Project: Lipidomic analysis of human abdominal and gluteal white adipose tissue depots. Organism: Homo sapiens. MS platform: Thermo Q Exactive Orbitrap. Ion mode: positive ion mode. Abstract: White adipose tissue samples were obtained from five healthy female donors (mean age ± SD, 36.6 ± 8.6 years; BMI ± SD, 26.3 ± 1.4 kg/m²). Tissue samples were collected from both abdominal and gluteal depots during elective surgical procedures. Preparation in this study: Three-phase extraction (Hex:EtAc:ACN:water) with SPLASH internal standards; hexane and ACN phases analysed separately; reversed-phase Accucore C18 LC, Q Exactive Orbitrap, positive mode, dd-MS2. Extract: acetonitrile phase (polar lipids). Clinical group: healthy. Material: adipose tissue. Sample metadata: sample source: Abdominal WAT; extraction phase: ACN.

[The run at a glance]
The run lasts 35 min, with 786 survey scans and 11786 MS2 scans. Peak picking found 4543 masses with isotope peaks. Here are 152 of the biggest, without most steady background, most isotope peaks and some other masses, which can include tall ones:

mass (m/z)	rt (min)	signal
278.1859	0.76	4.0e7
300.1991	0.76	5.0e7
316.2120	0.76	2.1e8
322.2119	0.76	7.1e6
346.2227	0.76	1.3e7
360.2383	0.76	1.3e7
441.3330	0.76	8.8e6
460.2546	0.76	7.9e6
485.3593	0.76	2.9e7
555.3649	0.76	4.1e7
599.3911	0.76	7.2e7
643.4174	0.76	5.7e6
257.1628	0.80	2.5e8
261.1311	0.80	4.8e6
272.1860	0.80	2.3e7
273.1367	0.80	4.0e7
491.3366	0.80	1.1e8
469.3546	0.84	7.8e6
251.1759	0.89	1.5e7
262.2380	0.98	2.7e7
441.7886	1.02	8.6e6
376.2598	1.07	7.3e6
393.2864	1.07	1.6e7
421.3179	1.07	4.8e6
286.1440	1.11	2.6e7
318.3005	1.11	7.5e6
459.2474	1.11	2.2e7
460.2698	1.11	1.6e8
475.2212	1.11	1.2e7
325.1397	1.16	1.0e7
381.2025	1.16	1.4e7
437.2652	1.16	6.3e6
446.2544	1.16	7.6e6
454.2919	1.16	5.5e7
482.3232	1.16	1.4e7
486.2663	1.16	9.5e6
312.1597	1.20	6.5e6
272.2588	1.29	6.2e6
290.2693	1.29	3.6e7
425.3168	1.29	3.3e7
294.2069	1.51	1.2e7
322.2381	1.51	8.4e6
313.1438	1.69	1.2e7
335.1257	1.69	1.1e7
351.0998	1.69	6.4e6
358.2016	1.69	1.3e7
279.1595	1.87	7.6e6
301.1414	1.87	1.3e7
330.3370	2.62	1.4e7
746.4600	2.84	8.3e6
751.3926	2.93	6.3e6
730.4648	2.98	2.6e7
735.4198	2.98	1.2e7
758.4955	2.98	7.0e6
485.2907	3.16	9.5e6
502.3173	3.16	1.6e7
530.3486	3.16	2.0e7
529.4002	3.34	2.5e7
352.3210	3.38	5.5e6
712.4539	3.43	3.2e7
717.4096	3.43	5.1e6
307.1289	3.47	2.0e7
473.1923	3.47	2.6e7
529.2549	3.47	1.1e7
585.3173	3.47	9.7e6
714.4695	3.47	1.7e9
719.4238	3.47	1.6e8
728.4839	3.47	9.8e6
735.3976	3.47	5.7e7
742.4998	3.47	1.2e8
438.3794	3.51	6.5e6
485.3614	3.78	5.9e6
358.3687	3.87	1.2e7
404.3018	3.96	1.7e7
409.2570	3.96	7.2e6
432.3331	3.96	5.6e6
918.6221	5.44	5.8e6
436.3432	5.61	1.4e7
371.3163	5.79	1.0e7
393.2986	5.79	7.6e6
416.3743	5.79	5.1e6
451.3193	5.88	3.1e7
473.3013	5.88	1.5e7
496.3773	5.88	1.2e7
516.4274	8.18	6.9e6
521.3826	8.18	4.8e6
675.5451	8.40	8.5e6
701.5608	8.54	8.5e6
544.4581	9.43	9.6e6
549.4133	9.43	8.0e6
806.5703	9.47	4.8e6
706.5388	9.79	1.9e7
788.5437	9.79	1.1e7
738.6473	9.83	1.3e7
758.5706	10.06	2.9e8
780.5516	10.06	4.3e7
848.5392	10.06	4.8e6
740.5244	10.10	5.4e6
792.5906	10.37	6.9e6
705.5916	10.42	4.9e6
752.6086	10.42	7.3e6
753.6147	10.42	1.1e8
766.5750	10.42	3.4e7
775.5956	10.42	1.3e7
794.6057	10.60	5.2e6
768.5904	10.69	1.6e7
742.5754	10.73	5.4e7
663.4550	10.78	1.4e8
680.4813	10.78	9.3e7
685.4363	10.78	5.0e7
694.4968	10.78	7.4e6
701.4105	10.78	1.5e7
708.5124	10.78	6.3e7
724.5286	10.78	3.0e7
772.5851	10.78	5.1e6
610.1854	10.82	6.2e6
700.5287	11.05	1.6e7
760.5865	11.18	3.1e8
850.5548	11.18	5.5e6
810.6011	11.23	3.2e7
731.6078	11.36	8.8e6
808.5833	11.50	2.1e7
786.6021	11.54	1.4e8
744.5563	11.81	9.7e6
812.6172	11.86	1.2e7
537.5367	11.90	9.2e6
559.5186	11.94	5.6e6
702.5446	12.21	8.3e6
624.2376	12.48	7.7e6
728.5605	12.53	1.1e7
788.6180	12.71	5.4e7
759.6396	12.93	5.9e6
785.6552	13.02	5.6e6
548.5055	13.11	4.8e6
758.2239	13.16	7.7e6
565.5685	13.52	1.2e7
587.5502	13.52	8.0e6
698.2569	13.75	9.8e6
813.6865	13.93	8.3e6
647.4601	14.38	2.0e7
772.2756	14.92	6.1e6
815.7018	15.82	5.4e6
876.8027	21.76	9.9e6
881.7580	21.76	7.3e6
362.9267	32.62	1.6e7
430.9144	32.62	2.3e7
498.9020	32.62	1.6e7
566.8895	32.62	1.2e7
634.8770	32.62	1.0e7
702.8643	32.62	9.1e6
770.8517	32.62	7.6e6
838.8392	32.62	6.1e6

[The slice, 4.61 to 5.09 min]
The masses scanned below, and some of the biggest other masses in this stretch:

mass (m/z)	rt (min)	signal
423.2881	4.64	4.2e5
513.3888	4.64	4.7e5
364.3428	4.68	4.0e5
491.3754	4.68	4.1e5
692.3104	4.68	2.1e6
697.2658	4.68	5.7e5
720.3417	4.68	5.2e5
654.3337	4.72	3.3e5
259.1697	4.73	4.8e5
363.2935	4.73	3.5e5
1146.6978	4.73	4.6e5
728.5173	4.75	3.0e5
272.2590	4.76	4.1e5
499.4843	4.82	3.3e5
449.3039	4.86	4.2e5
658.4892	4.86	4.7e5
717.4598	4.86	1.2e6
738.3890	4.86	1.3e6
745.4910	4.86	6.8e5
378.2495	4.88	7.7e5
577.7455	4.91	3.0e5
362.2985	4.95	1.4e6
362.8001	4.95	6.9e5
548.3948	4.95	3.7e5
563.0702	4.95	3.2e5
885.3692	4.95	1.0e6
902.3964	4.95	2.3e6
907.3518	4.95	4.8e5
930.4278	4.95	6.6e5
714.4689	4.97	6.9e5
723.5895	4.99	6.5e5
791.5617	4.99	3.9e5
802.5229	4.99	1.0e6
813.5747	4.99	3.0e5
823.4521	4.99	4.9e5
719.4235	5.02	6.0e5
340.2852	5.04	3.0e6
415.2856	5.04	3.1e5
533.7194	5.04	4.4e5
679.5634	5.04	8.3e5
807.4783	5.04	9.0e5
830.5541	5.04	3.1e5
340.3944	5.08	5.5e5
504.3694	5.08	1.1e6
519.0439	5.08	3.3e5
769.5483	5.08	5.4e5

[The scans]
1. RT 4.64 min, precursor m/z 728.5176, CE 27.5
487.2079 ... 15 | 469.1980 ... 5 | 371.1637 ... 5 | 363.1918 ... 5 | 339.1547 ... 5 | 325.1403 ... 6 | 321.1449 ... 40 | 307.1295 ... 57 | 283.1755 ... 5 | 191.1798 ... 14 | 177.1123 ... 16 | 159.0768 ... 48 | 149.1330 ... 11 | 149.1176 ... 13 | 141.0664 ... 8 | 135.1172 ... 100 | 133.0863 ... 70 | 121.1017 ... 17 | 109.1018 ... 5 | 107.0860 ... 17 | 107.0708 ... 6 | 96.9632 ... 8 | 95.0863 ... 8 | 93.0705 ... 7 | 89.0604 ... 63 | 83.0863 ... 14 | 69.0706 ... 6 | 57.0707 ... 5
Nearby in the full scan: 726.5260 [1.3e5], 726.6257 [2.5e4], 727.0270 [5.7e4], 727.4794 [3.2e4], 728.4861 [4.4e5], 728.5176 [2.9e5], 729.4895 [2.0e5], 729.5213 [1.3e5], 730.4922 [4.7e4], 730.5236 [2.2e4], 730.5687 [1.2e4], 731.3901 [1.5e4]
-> Tentative composition C36H74NO13+. The call may need more than this one scan. The spectrum may be mixed.
Annotated peaks:
- 283.1755: C12H27O7+
- 191.1798: C14H23+
- 177.1123: C8H17O4+
- 149.1330: C11H17+
- 149.1176: C7H17O3+
- 135.1172: C10H15+
- 133.0863: C6H13O3+
- 121.1017: C9H13+
- 109.1018: C8H13+
- 107.0860: C8H11+
- 107.0708: C4H11O3+
- 95.0863: C7H11+
- 93.0705: C7H9+
- 89.0604: C4H9O2+
- 83.0863: C6H11+
- 69.0706: C5H9+
- 57.0707: C4H9+
Candidates for C36H70O13 [M+NH4]+, with the chance of each:
- CCCCCCCCCC(=O)OCCOCCOCCOCCOCCOCCOCCOCCOCCOCCOC(=O)CCCCC: 0.12
- CCCCC(CC)C(=O)OCCOCCOCCOCCOCCOCCOCCOCCOCCOCCOC(=O)C(CC)CCCC: 0.08
- CCCCCCCC(=O)OCCOCCOCCOCCOCCOCCOCCOCCOCCOCCOC(=O)C(CC)CCCC: 0.04
- something else: 0.76

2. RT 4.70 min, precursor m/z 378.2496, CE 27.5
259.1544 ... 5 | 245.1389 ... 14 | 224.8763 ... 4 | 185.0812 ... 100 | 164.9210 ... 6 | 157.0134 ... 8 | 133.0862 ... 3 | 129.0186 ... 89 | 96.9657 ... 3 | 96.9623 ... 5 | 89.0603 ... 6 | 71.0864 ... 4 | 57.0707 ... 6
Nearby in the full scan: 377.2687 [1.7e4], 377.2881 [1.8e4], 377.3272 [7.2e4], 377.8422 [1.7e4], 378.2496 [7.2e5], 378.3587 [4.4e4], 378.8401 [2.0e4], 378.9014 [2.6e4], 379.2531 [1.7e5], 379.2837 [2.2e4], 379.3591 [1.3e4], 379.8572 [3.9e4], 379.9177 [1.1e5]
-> [M+NH4]+ of C18H32O7, probably Tributyl citrate, CCCCOC(=O)CC(O)(CC(=O)OCCCC)C(=O)OCCCC. Class: Carboxylic acids and derivatives.
Annotated peaks:
- 259.1544: C13H23O5+
- 245.1389: C12H21O5+ (piece *C(O)(CC(=O)OCCCC)C(=O)OCCCC)
- 185.0812: C9H13O4+
- 157.0134: C6H5O5+
- 129.0186: C5H5O4+
- 89.0603: C4H9O2+
- 57.0707: C4H9+ (piece *CCCC)
Candidates for C18H32O7 [M+NH4]+, with the chance of each:
- Tributyl citrate, CCCCOC(=O)CC(O)(CC(=O)OCCCC)C(=O)OCCCC: 0.72
- tris(2-methylpropyl) 2-hydroxypropane-1,2,3-tricarboxylate, CC(C)COC(=O)CC(O)(CC(=O)OCC(C)C)C(=O)OCC(C)C: 0.05
- dibutyl 2-(1-butylperoxyethenyl)-2-hydroxybutanedioate, C=C(OOCCCC)C(O)(CC(=O)OCCCC)C(=O)OCCCC: 0.03
- something else: 0.20

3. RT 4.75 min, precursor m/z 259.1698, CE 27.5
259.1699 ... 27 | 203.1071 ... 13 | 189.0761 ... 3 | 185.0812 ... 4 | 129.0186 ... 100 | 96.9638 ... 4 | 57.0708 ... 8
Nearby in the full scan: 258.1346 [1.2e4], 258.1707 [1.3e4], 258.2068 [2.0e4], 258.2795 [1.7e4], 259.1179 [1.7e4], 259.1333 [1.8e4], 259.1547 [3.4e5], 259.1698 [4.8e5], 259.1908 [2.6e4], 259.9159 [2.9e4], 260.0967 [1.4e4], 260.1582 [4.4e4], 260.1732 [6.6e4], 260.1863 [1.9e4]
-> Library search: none. Formula: undetermined. Losses from the precursor: C4H8 to 203.1071.

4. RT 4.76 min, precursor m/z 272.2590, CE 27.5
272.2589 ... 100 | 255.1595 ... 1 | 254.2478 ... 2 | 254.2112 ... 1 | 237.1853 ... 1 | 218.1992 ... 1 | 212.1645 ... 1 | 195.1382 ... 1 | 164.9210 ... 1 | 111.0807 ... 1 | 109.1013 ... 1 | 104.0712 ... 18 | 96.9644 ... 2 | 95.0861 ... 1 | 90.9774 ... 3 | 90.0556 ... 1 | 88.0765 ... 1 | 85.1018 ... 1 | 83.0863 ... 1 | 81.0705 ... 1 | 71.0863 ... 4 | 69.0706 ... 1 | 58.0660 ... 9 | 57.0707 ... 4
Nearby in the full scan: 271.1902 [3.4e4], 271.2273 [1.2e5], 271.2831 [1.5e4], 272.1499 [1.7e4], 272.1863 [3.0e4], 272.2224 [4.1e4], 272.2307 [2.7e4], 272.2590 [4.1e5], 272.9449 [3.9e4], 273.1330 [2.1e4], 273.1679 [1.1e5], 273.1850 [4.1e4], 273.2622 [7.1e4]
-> [M+H]+ of C16H33NO2; a weak lead is 2-(Dodecyldimethylammonio)acetate, CCCCCCCCCCCC[N+](C)(C)CC(=O)[O-] or something close to it. Class: Carboxylic acids and derivatives.
Annotated peaks:
- 272.2589: C16H34NO2+ precursor
- 254.2478: C16H32NO+ (H2O lost)
- 104.0712: C4H10NO2+
- 95.0861: C7H11+
- 90.0556: C3H8NO2+
- 85.1018: C6H13+
- 71.0863: C5H11+
- 69.0706: C5H9+
- 58.0660: C3H8N+
- 57.0707: C4H9+

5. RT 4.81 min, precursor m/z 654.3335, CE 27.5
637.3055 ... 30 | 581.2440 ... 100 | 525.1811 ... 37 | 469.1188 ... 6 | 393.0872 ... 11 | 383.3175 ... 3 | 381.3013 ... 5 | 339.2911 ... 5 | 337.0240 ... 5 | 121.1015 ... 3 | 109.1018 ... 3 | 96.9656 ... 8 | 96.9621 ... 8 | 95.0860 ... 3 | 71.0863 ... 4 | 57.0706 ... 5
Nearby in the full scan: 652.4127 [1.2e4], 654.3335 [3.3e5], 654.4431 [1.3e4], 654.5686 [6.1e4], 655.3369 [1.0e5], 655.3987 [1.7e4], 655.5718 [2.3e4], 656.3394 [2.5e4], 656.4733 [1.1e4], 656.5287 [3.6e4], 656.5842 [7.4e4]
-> Tentative composition C33H54NO8P2+.
Annotated peaks:
- 581.2440: C29H43O8P2+ (C4H11N lost)
- 525.1811: C25H35O8P2+
- 469.1188: C21H27O8P2+
- 393.0872: C15H23O8P2+
- 381.3013: C23H41O4+
- 339.2911: C21H39O3+
- 337.0240: C11H15O8P2+
- 57.0706: C4H9+
Candidates for C33H50O8P2 [M+NH4]+, with the chance of each:
- CC(C)(C)c1ccc(OP2(=O)OCC3(CO2)COP(=O)(Oc2ccc(C(C)(C)C)cc2C(C)(C)C)OC3)c(C(C)(C)C)c1: 0.28
- something else: 0.72

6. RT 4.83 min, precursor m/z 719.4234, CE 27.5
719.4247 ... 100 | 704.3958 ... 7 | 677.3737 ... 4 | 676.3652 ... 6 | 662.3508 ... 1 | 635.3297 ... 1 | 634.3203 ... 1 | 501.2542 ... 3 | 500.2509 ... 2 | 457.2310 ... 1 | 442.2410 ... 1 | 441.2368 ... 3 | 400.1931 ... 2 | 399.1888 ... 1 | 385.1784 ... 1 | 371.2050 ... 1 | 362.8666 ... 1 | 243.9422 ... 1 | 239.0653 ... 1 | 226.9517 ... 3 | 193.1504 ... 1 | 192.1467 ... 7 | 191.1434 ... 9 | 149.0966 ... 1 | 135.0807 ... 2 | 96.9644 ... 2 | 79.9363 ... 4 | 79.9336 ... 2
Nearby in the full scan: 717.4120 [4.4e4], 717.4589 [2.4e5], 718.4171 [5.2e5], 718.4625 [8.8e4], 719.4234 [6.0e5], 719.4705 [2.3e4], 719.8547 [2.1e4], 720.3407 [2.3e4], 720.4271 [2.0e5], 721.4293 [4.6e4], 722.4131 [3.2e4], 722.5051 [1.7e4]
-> Tentative composition C40H60N2NaO8+. This ion alone may not settle the call.

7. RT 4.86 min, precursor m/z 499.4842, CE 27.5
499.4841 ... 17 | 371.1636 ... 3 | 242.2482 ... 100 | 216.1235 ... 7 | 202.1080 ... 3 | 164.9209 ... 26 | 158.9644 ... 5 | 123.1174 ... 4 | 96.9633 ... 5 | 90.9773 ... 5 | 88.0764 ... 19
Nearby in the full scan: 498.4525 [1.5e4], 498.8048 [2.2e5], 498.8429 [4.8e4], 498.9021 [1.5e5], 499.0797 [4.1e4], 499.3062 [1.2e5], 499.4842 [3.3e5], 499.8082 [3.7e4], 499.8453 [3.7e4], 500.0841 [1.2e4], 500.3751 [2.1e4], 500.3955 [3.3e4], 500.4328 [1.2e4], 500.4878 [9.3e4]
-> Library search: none. Candidate ion formulas, none certain: C30H63N2O3+ 0.79. Under C30H63N2O3+: assigned product ions: 242.2482 C15H32NO+, 123.1174 C9H15+, 88.0764 C4H10NO+.

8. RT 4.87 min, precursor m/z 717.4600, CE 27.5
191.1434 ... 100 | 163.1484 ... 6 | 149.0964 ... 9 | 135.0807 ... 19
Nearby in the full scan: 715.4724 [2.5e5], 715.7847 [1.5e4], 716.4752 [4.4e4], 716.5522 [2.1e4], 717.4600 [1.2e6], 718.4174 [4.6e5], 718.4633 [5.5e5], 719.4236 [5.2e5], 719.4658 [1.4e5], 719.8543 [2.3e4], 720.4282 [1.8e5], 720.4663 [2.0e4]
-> [M+NH4]+ of C42H57N3O6, probably Antioxidant TH-1790, Cc1cc(C(C)(C)C)c(O)c(C)c1Cn1c(=O)n(Cc2c(C)cc(C(C)(C)C)c(O)c2C)c(=O)n(Cc2c(C)cc(C(C)(C)C)c(O)c2C)c1=O.
Annotated peaks:
- 191.1434: C13H19O+ (piece *Cc1c(C)cc(C(C)(C)C)c(O)c1C)
- 163.1484: C12H19+
- 149.0964: C10H13O+
- 135.0807: C9H11O+
Candidates for C42H57N3O6 [M+NH4]+, with the chance of each:
- Antioxidant TH-1790, Cc1cc(C(C)(C)C)c(O)c(C)c1Cn1c(=O)n(Cc2c(C)cc(C(C)(C)C)c(O)c2C)c(=O)n(Cc2c(C)cc(C(C)(C)C)c(O)c2C)c1=O: 0.82
- something else: 0.18

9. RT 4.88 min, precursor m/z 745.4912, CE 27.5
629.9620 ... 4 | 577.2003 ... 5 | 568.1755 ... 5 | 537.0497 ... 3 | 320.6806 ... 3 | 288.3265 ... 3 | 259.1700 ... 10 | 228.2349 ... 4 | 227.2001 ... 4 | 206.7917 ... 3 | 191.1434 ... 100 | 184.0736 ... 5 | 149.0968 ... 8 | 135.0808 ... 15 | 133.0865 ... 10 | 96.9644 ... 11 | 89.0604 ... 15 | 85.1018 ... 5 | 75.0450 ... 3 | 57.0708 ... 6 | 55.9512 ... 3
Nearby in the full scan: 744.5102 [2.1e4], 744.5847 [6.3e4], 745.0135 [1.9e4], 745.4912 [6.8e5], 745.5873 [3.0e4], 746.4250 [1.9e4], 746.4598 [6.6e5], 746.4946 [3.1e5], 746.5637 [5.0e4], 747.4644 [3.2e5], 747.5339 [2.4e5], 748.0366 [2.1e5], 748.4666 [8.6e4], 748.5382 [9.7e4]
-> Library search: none. Candidate ion formulas, none certain: C43H69O10+ 0.34. Fragments with one fitting formula: 149.0968 C10H13O+, 135.0808 C9H11O+, 133.0865 C6H13O3+, 89.0604 C4H9O2+.

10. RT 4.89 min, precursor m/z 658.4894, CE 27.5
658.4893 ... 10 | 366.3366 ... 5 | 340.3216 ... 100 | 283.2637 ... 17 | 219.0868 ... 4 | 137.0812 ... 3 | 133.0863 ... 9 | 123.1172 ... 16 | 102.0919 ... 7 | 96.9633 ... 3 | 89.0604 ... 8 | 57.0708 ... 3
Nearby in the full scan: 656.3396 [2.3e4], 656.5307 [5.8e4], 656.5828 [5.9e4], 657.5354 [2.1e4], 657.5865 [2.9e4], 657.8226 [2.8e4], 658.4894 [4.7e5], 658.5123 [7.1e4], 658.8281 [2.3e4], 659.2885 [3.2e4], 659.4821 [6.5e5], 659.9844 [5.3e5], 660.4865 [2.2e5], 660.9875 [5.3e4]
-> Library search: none. Candidate ion formulas, none certain: C36H68NO9+ 0.63. Under C36H68NO9+: assigned ions: 340.3216 C21H42NO2+, 283.2637 C18H35O2+, 123.1172 C9H15+.

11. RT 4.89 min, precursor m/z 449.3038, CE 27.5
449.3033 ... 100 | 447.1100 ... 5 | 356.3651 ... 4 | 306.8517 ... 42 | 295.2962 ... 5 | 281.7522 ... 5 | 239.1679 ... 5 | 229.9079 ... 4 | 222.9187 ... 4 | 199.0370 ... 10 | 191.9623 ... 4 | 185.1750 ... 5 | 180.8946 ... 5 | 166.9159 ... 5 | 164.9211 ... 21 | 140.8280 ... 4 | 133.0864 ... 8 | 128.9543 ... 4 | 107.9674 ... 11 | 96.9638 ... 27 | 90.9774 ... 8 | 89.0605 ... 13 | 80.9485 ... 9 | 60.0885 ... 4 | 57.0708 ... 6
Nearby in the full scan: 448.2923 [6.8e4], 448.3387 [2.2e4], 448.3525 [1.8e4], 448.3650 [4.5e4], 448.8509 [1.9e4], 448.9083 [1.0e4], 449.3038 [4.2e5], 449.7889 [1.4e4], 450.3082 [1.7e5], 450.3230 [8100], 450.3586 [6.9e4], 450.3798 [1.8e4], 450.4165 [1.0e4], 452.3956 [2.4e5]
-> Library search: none. Formula: undetermined. Fragments with one fitting formula: 133.0864 C6H13O3+, 89.0605 C4H9O2+.

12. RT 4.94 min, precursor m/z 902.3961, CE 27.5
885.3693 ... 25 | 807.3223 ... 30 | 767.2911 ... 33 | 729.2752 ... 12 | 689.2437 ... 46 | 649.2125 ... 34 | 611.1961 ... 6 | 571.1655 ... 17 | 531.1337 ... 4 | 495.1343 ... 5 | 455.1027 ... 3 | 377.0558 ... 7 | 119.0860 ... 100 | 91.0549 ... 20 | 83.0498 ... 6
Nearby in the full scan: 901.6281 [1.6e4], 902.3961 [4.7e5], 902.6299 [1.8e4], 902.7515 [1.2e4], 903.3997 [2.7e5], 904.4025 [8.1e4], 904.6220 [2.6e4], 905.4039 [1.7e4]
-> Tentative composition C53H62NO8P2+. This ion alone may not settle the call.
Annotated peaks:
- 885.3693: C53H59O8P2+ (NH3 lost)
- 807.3223: C47H53O8P2+ (C6H9N lost)
- 767.2911: C44H49O8P2+
- 729.2752: C41H47O8P2+
- 689.2437: C38H43O8P2+
- 649.2125: C35H39O8P2+
- 571.1655: C29H33O8P2+
- 495.1343: C23H29O8P2+
- 377.0558: C14H19O8P2+
- 119.0860: C9H11+
- 91.0549: C7H7+
- 83.0498: C5H7O+

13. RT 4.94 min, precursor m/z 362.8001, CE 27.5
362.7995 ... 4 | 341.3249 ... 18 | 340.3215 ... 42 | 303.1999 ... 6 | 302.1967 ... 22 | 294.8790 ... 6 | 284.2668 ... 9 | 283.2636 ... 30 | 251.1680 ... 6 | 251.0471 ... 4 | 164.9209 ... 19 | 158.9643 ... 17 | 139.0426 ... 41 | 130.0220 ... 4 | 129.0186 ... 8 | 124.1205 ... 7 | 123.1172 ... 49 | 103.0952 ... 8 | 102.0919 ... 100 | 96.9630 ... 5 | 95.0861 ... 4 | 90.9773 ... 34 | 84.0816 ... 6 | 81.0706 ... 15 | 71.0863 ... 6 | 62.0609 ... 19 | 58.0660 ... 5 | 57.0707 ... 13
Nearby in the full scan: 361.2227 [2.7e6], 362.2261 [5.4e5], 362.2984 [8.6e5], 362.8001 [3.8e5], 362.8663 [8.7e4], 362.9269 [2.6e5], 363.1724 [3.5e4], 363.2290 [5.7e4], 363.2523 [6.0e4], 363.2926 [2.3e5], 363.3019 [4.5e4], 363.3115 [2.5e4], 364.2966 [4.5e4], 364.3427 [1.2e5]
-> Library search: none. Formula: undetermined. Fragments with one fitting formula: 129.0186 C5H5O4+, 123.1172 C9H15+, 102.0919 C5H12NO+, 84.0816 C5H10N+, 81.0706 C6H9+. The spectrum may be mixed.

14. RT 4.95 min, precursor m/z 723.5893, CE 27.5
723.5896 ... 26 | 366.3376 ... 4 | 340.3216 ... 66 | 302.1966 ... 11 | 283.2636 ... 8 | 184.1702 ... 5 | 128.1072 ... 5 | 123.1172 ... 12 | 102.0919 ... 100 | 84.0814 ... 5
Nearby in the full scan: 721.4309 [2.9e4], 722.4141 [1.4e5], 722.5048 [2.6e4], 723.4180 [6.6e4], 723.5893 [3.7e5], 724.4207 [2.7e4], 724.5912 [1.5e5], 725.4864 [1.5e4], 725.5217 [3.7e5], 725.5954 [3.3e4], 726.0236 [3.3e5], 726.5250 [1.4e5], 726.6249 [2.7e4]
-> Tentative composition C42H79N2O7+.
Annotated peaks:
- 723.5896: C42H79N2O7+ precursor
- 340.3216: C21H42NO2+
- 302.1966: C15H28NO5+
- 283.2636: C18H35O2+
- 184.1702: C11H22NO+
- 128.1072: C7H14NO+
- 123.1172: C9H15+
- 102.0919: C5H12NO+
- 84.0814: C5H10N+

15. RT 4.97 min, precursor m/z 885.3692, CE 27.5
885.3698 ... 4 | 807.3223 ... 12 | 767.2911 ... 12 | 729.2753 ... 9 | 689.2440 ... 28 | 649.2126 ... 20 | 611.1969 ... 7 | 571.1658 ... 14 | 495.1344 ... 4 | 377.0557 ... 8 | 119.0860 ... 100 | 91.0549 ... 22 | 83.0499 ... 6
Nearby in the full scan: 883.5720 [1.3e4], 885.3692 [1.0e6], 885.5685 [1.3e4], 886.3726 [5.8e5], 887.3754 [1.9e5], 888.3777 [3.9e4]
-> Comes out with scan 12, and the two masses fit one molecule, C53H58O8P2, as [M+NH4]+ there and [M+H]+ here. Tentatively CC(C)(c1ccccc1)c1ccc(OP2(=O)OCC3(CO2)COP(=O)(Oc2ccc(C(C)(C)c4ccccc4)cc2C(C)(C)c2ccccc2)OC3)c(C(C)(C)c2ccccc2)c1 (C53H58O8P2, [M+H]+).
Annotated peaks:
- 885.3698: C53H59O8P2+ precursor
- 807.3223: C47H53O8P2+ (C6H6 lost)
- 767.2911: C44H49O8P2+
- 729.2753: C41H47O8P2+
- 689.2440: C38H43O8P2+
- 649.2126: C35H39O8P2+
- 611.1969: C32H37O8P2+
- 571.1658: C29H33O8P2+
- 495.1344: C23H29O8P2+
- 377.0557: C14H19O8P2+
- 119.0860: C9H11+
- 91.0549: C7H7+
- 83.0499: C5H7O+
Candidates for C53H58O8P2 [M+H]+, with the chance of each:
- CC(C)(c1ccccc1)c1ccc(OP2(=O)OCC3(CO2)COP(=O)(Oc2ccc(C(C)(C)c4ccccc4)cc2C(C)(C)c2ccccc2)OC3)c(C(C)(C)c2ccccc2)c1: 0.57
- something else: 0.43

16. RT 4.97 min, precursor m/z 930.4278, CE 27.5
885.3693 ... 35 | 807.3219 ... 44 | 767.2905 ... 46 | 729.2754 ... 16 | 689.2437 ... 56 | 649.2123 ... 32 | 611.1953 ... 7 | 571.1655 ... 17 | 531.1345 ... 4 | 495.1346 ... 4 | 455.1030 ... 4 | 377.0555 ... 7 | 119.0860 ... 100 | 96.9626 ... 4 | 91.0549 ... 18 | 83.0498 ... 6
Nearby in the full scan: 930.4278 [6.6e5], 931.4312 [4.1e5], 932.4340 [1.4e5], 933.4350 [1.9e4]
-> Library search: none. Formula: undetermined. Losses from the precursor: C2H7N to 885.3693. Fragments with one fitting formula: 119.0860 C9H11+, 91.0549 C7H7+, 83.0498 C5H7O+.

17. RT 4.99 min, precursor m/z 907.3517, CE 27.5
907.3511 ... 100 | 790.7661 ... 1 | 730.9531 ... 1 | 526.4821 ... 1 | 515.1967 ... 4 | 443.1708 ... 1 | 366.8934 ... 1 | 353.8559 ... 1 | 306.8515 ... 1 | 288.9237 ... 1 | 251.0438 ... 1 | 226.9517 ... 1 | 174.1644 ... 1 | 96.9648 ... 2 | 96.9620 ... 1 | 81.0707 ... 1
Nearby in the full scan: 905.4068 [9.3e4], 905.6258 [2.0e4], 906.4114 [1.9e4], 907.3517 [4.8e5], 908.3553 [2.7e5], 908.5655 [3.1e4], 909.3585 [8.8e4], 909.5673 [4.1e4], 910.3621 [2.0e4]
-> Comes out with scan 15, and together they fit one molecule, C53H58O8P2, as [M+H]+ there and [M+Na]+ here. The ion is then C53H58NaO8P2+.

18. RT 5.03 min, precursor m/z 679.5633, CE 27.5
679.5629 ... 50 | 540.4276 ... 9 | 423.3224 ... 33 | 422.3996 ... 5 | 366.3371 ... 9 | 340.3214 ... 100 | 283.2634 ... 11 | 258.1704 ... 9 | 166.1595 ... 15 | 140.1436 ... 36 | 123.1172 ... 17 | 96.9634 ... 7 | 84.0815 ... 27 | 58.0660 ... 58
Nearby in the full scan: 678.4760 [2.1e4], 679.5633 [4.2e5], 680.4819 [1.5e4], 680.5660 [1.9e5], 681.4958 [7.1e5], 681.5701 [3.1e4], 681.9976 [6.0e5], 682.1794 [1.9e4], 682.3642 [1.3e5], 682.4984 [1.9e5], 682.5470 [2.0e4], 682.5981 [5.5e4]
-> C40H75N2O6+; most likely C40H74N2O6 as [M+H]+. No structure assigned.
Annotated peaks:
- 679.5629: C40H75N2O6+ precursor
- 540.4276: C31H58NO6+
- 423.3224: C24H43N2O4+
- 422.3996: C27H52NO2+
- 366.3371: C23H44NO2+
- 340.3214: C21H42NO2+
- 283.2634: C18H35O2+
- 258.1704: C13H24NO4+
- 166.1595: C11H20N+
- 140.1436: C9H18N+
- 123.1172: C9H15+
- 84.0815: C5H10N+
- 58.0660: C3H8N+

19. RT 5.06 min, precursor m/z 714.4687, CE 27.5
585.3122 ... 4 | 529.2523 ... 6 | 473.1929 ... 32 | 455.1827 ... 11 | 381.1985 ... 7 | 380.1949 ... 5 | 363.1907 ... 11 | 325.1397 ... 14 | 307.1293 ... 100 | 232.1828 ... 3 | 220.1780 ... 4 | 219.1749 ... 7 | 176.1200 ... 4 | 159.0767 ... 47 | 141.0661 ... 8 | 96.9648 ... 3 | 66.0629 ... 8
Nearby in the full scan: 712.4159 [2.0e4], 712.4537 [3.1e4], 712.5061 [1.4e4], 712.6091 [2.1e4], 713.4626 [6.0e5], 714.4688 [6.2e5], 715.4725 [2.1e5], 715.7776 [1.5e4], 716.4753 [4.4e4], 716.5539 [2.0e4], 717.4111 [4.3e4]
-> [M+NH4]+ of C40H60N2O8, probably Antioxidant 697, CC(C)(C)c1cc(CCC(=O)OCCNC(=O)C(=O)NCCOC(=O)CCc2cc(C(C)(C)C)c(O)c(C(C)(C)C)c2)cc(C(C)(C)C)c1O. Class: Carboxylic acids and derivatives.
Annotated peaks:
- 473.1929: C24H29N2O8+
- 381.1985: C26H25N2O+
- 325.1397: C15H21N2O6+
- 307.1293: C15H19N2O5+
- 219.1749: C15H23O+ (piece *Cc1cc(C(C)(C)C)c(O)c(C(C)(C)C)c1)
- 159.0767: C6H11N2O3+
- 141.0661: C6H9N2O2+
Candidates for C40H60N2O8 [M+NH4]+, with the chance of each:
- Antioxidant 697, CC(C)(C)c1cc(CCC(=O)OCCNC(=O)C(=O)NCCOC(=O)CCc2cc(C(C)(C)C)c(O)c(C(C)(C)C)c2)cc(C(C)(C)C)c1O: 0.83
- something else: 0.17

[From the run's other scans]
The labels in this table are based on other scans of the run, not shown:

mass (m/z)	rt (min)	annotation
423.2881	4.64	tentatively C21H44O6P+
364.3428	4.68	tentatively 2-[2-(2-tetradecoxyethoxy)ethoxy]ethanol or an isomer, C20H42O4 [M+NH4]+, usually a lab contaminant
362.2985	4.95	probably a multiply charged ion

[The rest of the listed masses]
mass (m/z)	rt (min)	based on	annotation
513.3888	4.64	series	probably a PEG-type polymer or detergent, in a series with steps of C2H4O
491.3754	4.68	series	probably a PEG-type polymer or detergent, in a series with steps of C2H4O
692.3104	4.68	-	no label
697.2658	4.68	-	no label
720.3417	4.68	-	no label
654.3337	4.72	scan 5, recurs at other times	tentatively C33H54NO8P2+ (perhaps background, or a peak's tail)
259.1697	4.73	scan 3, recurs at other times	no label (perhaps background, or a peak's tail)
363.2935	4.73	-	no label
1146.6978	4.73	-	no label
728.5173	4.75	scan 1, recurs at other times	tentatively C36H74NO13+ (the spectrum may be mixed) (perhaps background, or a peak's tail)
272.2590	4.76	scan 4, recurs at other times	tentatively 2-(Dodecyldimethylammonio)acetate or an isomer, C16H33NO2 [M+H]+, usually a lab contaminant (perhaps background, or a peak's tail)
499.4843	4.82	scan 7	no label
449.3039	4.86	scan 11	no label
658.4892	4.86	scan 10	no label
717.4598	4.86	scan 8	likely Antioxidant TH-1790, C42H57N3O6 [M+NH4]+, usually a lab contaminant
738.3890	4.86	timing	probably [M+K]+ of the molecule that gives 717.4598 (likely Antioxidant TH-1790), usually a lab contaminant
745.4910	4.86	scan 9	no label
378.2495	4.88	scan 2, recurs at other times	likely Tributyl citrate, C18H32O7 [M+NH4]+, usually a lab contaminant (perhaps background, or a peak's tail)
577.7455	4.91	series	probably a PEG-type polymer or detergent, in a series with steps of C2H4O
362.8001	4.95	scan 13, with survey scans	probably an isotope peak of 362.2985
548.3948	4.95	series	probably a PEG-type polymer or detergent, in a series with steps of C2H4O
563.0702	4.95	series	probably a PEG-type polymer or detergent, in a series with steps of C2H4O
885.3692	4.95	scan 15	tentatively CC(C)(c1ccccc1)c1ccc(OP2(=O)OCC3(CO2)COP(=O)(Oc2ccc(C(C)(C)c4ccccc4)cc2C(C)(C)c2ccccc2)OC3)c(C(C)(C)c2ccccc2)c1, C53H58O8P2 [M+H]+, usually a lab contaminant
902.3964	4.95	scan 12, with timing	probably [M+NH4]+ of the molecule that gives 885.3692 (C53H58O8P2), usually a lab contaminant
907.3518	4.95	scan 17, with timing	probably [M+Na]+ of the molecule that gives 885.3692 (C53H58O8P2), usually a lab contaminant
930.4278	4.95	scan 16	no label
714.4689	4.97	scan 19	likely Antioxidant 697, C40H60N2O8 [M+NH4]+, usually a lab contaminant
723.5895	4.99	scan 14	tentatively C42H79N2O7+
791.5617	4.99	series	probably a PEG-type polymer or detergent, in a series with steps of C2H4O
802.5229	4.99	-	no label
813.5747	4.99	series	probably a PEG-type polymer or detergent, in a series with steps of C2H4O
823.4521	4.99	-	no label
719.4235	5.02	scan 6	tentatively C40H60N2NaO8+
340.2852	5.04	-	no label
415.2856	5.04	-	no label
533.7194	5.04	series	probably a PEG-type polymer or detergent, in a series with steps of C2H4O
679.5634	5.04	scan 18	probably C40H74N2O6 [M+H]+
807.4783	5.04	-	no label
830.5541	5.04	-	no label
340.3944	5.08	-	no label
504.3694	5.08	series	probably a PEG-type polymer or detergent, in a series with steps of C2H4O
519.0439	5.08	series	probably a PEG-type polymer or detergent, in a series with steps of C2H4O
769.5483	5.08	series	probably a PEG-type polymer or detergent, in a series with steps of C2H4O

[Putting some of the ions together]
- At 4.86 min, 2 masses probably come from one molecule, likely Antioxidant TH-1790 (C42H57N3O6), usually a lab contaminant: 717.4598 [M+NH4]+ and 738.3890 [M+K]+.
- At 4.95 min, 3 masses probably come from one molecule, tentatively CC(C)(c1ccccc1)c1ccc(OP2(=O)OCC3(CO2)COP(=O)(Oc2ccc(C(C)(C)c4ccccc4)cc2C(C)(C)c2ccccc2)OC3)c(C(C)(C)c2ccccc2)c1 (C53H58O8P2), usually a lab contaminant: 885.3692 [M+H]+, 907.3518 [M+Na]+ and 902.3964 [M+NH4]+.